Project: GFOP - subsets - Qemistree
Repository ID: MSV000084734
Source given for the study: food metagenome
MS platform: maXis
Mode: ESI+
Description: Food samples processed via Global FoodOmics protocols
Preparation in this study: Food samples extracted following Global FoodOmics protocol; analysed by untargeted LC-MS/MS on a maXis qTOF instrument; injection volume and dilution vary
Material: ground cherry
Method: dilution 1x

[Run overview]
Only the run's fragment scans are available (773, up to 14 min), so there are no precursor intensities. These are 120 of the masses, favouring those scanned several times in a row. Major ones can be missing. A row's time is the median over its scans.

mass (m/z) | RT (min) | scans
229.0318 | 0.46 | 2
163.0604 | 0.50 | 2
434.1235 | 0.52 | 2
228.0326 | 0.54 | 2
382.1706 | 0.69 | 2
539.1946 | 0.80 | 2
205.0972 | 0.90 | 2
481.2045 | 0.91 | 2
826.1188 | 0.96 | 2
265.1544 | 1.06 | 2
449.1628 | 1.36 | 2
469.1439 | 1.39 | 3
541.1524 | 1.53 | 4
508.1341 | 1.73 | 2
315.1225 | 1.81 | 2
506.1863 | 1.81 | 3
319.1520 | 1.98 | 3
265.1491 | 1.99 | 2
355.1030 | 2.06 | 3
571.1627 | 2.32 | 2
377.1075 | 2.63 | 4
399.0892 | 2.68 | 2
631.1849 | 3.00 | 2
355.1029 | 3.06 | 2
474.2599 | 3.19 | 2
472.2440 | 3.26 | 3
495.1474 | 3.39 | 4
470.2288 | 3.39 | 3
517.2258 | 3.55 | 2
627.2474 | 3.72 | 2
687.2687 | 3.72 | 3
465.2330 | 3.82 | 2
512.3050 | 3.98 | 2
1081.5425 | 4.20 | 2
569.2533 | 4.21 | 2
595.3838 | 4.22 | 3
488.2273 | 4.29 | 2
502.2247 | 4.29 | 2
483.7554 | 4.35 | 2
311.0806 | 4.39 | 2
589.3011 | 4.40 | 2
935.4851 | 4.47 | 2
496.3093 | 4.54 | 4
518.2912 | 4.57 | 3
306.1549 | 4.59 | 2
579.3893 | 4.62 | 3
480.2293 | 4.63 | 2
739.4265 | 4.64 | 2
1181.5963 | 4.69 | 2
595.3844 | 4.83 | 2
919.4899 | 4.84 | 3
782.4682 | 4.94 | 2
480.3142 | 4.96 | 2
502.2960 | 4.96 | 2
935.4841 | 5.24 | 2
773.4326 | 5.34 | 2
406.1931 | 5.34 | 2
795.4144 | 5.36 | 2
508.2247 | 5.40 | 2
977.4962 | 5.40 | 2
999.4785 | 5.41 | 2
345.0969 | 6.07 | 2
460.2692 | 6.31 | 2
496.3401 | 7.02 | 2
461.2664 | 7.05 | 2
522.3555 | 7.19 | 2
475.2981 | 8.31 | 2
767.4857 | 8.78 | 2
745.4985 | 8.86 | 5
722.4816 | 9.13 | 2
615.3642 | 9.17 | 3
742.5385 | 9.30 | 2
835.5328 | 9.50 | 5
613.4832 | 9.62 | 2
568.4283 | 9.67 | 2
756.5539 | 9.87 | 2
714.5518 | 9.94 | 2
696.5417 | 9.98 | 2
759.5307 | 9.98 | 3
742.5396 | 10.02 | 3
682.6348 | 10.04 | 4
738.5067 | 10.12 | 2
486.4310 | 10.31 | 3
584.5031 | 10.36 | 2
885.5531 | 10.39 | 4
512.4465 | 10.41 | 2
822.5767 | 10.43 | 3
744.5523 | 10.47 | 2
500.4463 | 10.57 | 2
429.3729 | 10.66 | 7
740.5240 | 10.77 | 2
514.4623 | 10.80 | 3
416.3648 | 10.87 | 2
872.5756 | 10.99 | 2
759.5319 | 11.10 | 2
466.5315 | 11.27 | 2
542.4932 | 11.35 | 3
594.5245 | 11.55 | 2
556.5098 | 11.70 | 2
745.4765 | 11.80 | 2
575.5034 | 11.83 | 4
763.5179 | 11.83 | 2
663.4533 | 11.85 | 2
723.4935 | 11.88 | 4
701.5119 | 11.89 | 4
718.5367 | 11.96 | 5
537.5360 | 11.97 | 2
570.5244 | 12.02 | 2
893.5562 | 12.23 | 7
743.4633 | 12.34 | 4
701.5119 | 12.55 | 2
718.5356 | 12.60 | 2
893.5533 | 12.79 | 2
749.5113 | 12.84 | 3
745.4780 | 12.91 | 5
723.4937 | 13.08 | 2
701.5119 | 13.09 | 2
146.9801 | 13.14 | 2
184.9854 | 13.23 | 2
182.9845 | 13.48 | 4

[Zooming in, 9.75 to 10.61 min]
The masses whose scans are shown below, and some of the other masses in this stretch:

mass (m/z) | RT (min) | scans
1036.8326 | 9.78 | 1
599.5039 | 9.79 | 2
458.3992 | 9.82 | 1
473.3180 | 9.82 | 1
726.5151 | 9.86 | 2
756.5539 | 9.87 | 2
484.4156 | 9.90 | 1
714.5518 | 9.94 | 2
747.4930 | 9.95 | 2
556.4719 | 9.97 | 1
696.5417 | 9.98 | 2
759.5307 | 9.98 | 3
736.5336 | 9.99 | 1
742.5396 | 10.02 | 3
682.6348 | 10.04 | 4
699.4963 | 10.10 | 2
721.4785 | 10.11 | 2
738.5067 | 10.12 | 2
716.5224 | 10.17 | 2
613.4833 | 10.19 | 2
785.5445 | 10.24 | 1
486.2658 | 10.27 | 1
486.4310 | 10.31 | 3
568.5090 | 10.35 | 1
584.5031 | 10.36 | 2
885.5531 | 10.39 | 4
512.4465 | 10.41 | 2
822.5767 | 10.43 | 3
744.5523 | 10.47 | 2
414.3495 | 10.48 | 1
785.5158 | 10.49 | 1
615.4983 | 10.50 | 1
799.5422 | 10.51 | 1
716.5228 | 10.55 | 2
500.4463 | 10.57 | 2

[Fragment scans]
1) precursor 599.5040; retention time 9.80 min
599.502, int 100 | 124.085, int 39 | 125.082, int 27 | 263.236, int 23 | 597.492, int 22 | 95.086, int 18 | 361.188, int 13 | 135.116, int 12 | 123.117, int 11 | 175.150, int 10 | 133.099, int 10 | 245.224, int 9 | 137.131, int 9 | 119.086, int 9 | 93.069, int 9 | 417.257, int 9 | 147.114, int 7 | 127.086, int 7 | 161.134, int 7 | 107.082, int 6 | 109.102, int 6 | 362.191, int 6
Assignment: Tentative composition C39H67O4+.

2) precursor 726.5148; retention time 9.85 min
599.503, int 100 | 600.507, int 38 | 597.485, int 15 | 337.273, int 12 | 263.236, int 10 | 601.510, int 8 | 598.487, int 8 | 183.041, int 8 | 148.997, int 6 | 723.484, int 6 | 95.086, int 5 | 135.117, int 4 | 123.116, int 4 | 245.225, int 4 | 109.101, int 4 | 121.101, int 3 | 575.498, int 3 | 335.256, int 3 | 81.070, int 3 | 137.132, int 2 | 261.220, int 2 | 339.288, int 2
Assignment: Tentative composition C41H74O8P+. The selected precursor is its M+1 isotope peak. Confidence 0.72.

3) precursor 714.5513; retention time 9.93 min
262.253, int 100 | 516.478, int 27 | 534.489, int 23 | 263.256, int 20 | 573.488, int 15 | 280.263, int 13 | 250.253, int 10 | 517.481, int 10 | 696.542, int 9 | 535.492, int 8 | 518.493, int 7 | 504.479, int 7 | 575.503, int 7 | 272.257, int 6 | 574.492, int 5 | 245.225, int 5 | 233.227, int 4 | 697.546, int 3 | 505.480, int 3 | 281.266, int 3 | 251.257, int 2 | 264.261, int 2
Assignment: Tentatively the lipid HexCer 34:2;O3 (C40H75NO9, [M+H]+). Confidence 0.53.
Assigned peaks:
- 696.542 C40H74NO8+ (H2O lost)
- 575.503 C37H67O4+
- 573.488 C37H65O4+
- 534.489 C34H64NO3+
- 518.493 C34H64NO2+
- 516.478 C34H62NO2+
- 280.263 C18H34NO+
- 272.257 C16H34NO2+
- 262.253 C18H32N+
- 250.253 C17H32N+
- 245.225 C18H29+
- 233.227 C17H29+

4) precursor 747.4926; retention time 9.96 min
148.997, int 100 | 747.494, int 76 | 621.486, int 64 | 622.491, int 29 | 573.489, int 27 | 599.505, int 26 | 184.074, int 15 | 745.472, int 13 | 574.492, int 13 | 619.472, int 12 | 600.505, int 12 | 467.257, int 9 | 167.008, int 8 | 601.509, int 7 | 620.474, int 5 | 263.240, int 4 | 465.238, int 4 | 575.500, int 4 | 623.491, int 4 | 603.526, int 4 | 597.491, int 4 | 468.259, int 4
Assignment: Tentatively CCCCCC=CCC=CCCCCCCCC(=O)OCC(COP(=O)(O)OCC)OC(=O)CCCCCCCC=CCC=CCCCCC or a related isomer (C41H73O8P, [M+Na]+). Confidence 0.50.
Assigned peaks:
- 747.494 precursor
- 599.505 C39H67O4+
- 573.489 C37H65O4+
- 467.257 C25H40O6P+
- 167.008 C2H9NaO5P+
- 148.997 C2H7NaO4P+

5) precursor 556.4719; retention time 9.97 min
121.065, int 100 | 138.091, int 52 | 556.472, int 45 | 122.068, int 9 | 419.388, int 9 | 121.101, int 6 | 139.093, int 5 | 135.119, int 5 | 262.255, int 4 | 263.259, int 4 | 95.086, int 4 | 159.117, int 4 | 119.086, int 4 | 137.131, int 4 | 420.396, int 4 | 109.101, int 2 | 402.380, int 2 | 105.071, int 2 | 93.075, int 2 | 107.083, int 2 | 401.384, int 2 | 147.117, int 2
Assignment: Composition C36H62NO3+; not identified further. Confidence 0.99.
Assigned peaks:
- 556.472 precursor
- 419.388 C28H51O2+
- 138.091 C8H12NO+
- 121.101 C9H13+
- 121.065 C8H9O+

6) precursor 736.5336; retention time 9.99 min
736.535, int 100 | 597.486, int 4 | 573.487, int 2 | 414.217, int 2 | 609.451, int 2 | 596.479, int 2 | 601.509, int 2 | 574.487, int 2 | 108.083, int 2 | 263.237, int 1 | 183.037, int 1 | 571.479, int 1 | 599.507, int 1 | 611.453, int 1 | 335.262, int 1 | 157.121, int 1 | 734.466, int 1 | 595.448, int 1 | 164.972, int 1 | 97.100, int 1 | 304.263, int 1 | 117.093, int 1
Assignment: Appears at about the same time as scan 3, and the two masses fit one molecule, C40H75NO9, as [M+H]+ there and [M+Na]+ here. Tentatively the lipid HexCer 34:2;O3 (C40H75NO9, [M+Na]+). This ion alone may not settle the call. Confidence 0.72.
Assigned peaks:
- 736.535 precursor
- 611.453 C35H63O8+
- 304.263 C20H34NO+
- 263.237 C18H31O+
- 97.100 C7H13+

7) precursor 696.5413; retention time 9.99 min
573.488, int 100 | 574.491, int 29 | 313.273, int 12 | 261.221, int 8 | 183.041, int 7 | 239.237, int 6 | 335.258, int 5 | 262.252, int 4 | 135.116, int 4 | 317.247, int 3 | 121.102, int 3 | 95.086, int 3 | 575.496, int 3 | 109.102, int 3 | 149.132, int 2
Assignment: Comes out with scan 3, and together they fit one molecule, C40H75NO9, as [M+H]+ there and [M+H-H2O]+ here. That would make the ion C40H74NO8+.
Assigned peaks:
- 573.488 C37H65O4+
- 335.258 C21H35O3+
- 313.273 C19H37O3+
- 261.221 C18H29O+
- 239.237 C16H31O+

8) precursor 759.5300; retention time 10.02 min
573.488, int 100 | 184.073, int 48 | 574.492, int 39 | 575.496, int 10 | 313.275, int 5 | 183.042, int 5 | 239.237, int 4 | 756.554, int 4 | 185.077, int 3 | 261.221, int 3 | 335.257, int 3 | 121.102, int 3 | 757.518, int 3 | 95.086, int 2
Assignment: Candidate ion formulas, none certain: C40H76N2O9P+ 0.09.

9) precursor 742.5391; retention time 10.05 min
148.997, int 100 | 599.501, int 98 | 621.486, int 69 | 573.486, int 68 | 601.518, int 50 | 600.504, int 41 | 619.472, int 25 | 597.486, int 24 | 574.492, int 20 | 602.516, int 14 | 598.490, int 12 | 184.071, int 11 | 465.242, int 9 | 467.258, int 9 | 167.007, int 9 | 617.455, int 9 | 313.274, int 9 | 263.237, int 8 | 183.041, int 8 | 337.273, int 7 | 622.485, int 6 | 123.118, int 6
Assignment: Tentative composition C41H77NO8P+. Confidence 0.87. Likely class: Glycerophospholipids.
Assigned peaks:
- 622.485 C40H64NO4+
- 621.486 C34H70O7P+
- 619.472 C37H66NO4P+•
- 617.455 C34H66O7P+
- 601.518 C39H69O4+
- 599.501 C39H67O4+
- 573.486 C37H65O4+
- 337.273 C21H37O3+
- 313.274 C19H37O3+
- 263.237 C18H31O+
- 183.041 C5H12O5P+

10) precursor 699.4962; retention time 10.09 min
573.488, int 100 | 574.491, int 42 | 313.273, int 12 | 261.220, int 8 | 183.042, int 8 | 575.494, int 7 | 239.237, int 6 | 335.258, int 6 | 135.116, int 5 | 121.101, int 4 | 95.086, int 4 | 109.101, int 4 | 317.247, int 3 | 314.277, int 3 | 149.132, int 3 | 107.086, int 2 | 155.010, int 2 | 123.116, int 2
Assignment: Tentatively CCC=CCC=CCC=CCCCCCCCC(=O)OC(COC(=O)CCCCCCCCCCCCCCC)COP(=O)(O)OCC or a related isomer (C39H71O8P, [M+H]+). Confidence 0.68. Likely class: Glycerophospholipids.
Assigned peaks:
- 573.488 C37H65O4+
- 335.258 C21H35O3+
- 313.273 C19H37O3+
- 261.220 C18H29O+
- 239.237 C16H31O+
- 183.042 C5H12O5P+
- 135.116 C10H15+
- 121.101 C9H13+

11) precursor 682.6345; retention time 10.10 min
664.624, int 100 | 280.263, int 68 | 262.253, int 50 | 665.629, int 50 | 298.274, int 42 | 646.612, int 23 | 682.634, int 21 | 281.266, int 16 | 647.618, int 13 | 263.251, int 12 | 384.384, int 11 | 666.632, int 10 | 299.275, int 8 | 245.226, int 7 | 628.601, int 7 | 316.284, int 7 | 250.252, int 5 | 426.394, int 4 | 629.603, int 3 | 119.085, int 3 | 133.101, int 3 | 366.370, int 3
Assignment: C42H84NO5+; most likely C42H83NO5 as [M+H]+. No structure assigned. Confidence 0.99.
Assigned peaks:
- 682.634 precursor
- 664.624 C42H82NO4+ (H2O lost)
- 646.612 C42H80NO3+ (2 H2O lost)
- 628.601 C42H78NO2+ (3 H2O lost)
- 384.384 C24H50NO2+
- 316.284 C18H38NO3+
- 298.274 C18H36NO2+
- 280.263 C18H34NO+
- 262.253 C18H32N+
- 250.252 C17H32N+
- 245.226 C18H29+

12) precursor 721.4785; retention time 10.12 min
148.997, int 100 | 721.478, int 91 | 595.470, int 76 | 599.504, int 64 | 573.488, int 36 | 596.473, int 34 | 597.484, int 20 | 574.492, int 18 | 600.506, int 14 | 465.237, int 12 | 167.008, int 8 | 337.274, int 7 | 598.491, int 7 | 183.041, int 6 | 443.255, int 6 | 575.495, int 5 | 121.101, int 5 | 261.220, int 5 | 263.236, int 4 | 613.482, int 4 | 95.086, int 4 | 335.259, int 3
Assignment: C39H71NaO8P+; most likely C39H71O8P as [M+Na]+. No structure assigned. Confidence 0.88.
Assigned peaks:
- 721.478 precursor
- 597.484 C37H66NaO4+
- 573.488 C37H65O4+
- 465.237 C23H39NaO6P+
- 337.274 C21H37O3+
- 261.220 C18H29O+
- 167.008 C2H9NaO5P+
- 148.997 C2H7NaO4P+
- 121.101 C9H13+

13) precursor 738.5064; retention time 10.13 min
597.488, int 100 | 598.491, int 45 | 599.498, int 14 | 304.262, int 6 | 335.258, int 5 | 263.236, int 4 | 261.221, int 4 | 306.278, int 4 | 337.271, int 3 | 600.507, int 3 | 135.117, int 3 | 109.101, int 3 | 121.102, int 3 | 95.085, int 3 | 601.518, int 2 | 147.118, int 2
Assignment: PE 36:5, C41H72NO8P, [M+H]+; phosphatidylethanolamine by its class-specific fragments.
Assigned peaks:
- 597.488 C39H65O4+
- 335.258 C21H35O3+
- 304.262 C20H34NO+
- 263.236 C18H31O+

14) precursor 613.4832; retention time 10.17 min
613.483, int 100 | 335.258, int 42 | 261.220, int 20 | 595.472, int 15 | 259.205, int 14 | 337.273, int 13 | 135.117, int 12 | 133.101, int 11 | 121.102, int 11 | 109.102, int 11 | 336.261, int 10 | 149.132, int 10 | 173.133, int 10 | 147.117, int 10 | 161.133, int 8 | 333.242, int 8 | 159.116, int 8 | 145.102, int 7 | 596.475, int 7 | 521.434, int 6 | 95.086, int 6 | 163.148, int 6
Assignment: C39H65O5+; most likely C39H64O5 as [M+H]+. No structure assigned. Confidence 0.95.
Assigned peaks:
- 613.483 precursor
- 595.472 C39H63O4+ (H2O lost)
- 521.434 C36H57O2+ (C3H8O3 lost)
- 337.273 C21H37O3+
- 335.258 C21H35O3+
- 333.242 C21H33O3+
- 261.220 C18H29O+
- 259.205 C18H27O+
- 173.133 C13H17+
- 163.148 C12H19+
- 161.133 C12H17+
- 159.116 C12H15+
- 149.132 C11H17+
- 147.117 C11H15+
- 145.102 C11H13+
- 135.117 C10H15+
- 133.101 C10H13+
- 121.102 C9H13+
- 109.102 C8H13+
- 95.086 C7H11+

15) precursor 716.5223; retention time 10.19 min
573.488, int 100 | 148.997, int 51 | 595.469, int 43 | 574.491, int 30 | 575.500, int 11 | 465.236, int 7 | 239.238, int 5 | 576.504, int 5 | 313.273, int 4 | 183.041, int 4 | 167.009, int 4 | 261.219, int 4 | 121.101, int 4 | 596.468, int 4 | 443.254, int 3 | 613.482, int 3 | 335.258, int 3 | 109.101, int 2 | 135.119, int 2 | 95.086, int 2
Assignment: Tentative composition C39H75NO8P+. Confidence 0.76.
Assigned peaks:
- 595.469 C32H68O7P+
- 573.488 C37H65O4+
- 313.273 C19H37O3+
- 183.041 C5H12O5P+

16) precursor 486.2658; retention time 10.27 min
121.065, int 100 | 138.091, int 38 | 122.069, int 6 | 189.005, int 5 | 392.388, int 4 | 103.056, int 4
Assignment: Small ions: 138.091 C8H12NO+, 121.065 C8H9O+.

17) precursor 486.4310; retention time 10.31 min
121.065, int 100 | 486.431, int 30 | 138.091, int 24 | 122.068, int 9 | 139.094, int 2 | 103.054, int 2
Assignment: Composition C32H56NO2+; not identified further. Confidence 1.00. Likely class: Phenols.
Assigned peaks:
- 486.431 precursor
- 138.091 C8H12NO+
- 121.065 C8H9O+

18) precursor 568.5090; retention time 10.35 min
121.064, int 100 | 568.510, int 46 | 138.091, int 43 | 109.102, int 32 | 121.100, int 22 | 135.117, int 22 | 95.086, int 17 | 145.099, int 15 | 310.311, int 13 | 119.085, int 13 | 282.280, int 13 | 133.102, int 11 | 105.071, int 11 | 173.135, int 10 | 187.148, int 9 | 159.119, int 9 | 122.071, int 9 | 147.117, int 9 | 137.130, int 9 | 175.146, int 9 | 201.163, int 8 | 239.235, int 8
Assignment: Tentatively the lipid FA 30:2 amide of tyramine (C38H65NO2, [M+H]+). Confidence 0.58.
Assigned peaks:
- 568.510 precursor
- 310.311 C20H40NO+
- 282.280 C18H36NO+
- 187.148 C14H19+
- 147.117 C11H15+
- 138.091 C8H12NO+
- 135.117 C10H15+
- 133.102 C10H13+
- 121.100 C9H13+
- 121.064 C8H9O+
- 119.085 C9H11+
- 95.086 C7H11+

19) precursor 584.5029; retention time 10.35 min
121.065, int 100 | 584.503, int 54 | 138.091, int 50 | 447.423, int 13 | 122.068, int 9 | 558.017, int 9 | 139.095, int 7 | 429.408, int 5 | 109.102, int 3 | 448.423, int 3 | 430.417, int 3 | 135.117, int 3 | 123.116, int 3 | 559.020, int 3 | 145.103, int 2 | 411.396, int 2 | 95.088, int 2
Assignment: C38H66NO3+; most likely C38H65NO3 as [M+H]+. No structure assigned. Confidence 0.85.
Assigned peaks:
- 584.503 precursor
- 429.408 C30H53O+
- 138.091 C8H12NO+
- 121.065 C8H9O+

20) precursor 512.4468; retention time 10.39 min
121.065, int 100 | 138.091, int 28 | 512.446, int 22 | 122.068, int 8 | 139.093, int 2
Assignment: Composition C34H58NO2+; not identified further. Confidence 0.99.
Assigned peaks:
- 512.446 precursor
- 138.091 C8H12NO+
- 121.065 C8H9O+

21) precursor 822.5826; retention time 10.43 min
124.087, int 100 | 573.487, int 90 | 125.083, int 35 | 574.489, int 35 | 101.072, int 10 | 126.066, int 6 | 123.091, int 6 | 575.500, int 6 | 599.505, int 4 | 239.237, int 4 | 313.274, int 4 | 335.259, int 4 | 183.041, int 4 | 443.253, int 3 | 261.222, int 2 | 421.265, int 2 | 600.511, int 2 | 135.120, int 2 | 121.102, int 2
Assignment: Small ions: 126.066 C5H8N3O+, 124.087 C6H10N3+.

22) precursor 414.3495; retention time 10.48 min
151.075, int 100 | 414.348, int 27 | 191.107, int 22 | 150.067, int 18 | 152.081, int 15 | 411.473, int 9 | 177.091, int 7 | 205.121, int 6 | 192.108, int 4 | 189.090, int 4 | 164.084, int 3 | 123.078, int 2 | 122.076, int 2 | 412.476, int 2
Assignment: Candidate ion formulas, none certain: C24H49NO2P+ 0.25.

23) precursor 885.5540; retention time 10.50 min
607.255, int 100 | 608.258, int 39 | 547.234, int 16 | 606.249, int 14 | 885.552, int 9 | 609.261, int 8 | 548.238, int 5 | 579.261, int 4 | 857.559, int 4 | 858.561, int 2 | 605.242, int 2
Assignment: C55H73N4O6+; most likely C55H72N4O6 as [M+H]+. No structure assigned. Confidence 0.90.
Assigned peaks:
- 885.552 precursor
- 607.255 C35H35N4O6+
- 606.249 C35H34N4O6+•
- 547.234 C33H31N4O4+

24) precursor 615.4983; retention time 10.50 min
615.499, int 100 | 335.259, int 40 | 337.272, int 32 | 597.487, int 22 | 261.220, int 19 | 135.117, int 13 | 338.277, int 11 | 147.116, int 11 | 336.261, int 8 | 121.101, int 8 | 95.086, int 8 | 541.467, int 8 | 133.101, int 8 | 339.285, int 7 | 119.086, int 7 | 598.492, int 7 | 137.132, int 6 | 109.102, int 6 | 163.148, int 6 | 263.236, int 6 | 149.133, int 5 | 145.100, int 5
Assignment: Composition C39H67O5+; not identified further.

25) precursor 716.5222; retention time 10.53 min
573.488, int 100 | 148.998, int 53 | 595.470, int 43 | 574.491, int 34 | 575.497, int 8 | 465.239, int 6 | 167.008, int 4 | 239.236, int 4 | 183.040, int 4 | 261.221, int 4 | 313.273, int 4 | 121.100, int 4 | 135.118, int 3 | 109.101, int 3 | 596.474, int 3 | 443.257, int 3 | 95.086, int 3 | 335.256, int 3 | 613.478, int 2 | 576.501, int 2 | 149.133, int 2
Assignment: Tentative composition C39H75NO8P+. Confidence 0.76.
Assigned peaks:
- 595.470 C32H68O7P+
- 573.488 C37H65O4+
- 239.236 C16H31O+

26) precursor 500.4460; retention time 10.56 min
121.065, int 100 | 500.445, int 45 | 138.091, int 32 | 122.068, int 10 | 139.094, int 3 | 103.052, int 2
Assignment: Composition C33H58NO2+; not identified further. Confidence 1.00.
Assigned peaks:
- 500.445 precursor
- 138.091 C8H12NO+
- 121.065 C8H9O+

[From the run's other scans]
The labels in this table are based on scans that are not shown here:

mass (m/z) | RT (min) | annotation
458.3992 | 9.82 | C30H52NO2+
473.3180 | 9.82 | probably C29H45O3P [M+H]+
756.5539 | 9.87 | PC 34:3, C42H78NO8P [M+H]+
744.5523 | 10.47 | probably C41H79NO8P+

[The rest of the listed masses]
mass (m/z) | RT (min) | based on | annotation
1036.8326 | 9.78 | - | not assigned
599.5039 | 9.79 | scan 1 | tentatively C39H67O4+
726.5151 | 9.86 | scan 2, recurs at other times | perhaps an isotope peak of C41H74O8P+ (perhaps background, or a peak's tail)
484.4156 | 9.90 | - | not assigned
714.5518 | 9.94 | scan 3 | tentatively HexCer 34:2;O3, C40H75NO9 [M+H]+
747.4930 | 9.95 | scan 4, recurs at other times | tentatively CCCCCC=CCC=CCCCCCCCC(=O)OCC(COP(=O)(O)OCC)OC(=O)CCCCCCCC=CCC=CCCCCC or an isomer, C41H73O8P [M+Na]+ (perhaps background, or a peak's tail)
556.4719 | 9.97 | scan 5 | C36H62NO3+
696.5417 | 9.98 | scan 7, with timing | probably [M+H-H2O]+ of the molecule that gives 714.5518 (tentatively HexCer 34:2;O3)
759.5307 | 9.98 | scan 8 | not assigned
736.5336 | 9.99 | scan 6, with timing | probably [M+Na]+ of the molecule that gives 714.5518 (tentatively HexCer 34:2;O3)
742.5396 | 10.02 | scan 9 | tentatively C41H77NO8P+
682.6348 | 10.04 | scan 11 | probably C42H83NO5 [M+H]+
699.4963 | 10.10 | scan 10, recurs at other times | tentatively CCC=CCC=CCC=CCCCCCCCC(=O)OC(COC(=O)CCCCCCCCCCCCCCC)COP(=O)(O)OCC or an isomer, C39H71O8P [M+H]+ (perhaps background, or a peak's tail)
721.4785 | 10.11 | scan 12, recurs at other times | probably C39H71O8P [M+Na]+ (perhaps background, or a peak's tail)
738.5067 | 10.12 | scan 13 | PE 36:5, C41H72NO8P [M+H]+
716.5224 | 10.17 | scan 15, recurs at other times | tentatively C39H75NO8P+ (perhaps background, or a peak's tail)
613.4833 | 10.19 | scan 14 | probably C39H64O5 [M+H]+
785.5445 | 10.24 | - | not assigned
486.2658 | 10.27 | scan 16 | not assigned
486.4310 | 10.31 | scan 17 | C32H56NO2+
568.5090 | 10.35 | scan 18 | tentatively FA 30:2 amide of tyramine, C38H65NO2 [M+H]+
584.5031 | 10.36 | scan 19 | probably C38H65NO3 [M+H]+
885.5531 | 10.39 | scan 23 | probably C55H72N4O6 [M+H]+
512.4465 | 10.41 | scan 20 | C34H58NO2+
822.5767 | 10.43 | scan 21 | not assigned
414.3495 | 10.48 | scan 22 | not assigned
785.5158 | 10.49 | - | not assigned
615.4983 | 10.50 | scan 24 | probably C39H67O5+
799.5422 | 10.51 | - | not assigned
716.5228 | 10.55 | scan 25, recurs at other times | tentatively C39H75NO8P+ (perhaps background, or a peak's tail)
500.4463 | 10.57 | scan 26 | C33H58NO2+

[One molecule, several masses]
- At 9.94 min, 3 masses probably come from one molecule, tentatively HexCer 34:2;O3 (C40H75NO9): 714.5518 [M+H]+, 736.5336 [M+Na]+ and 696.5417 [M+H-H2O]+.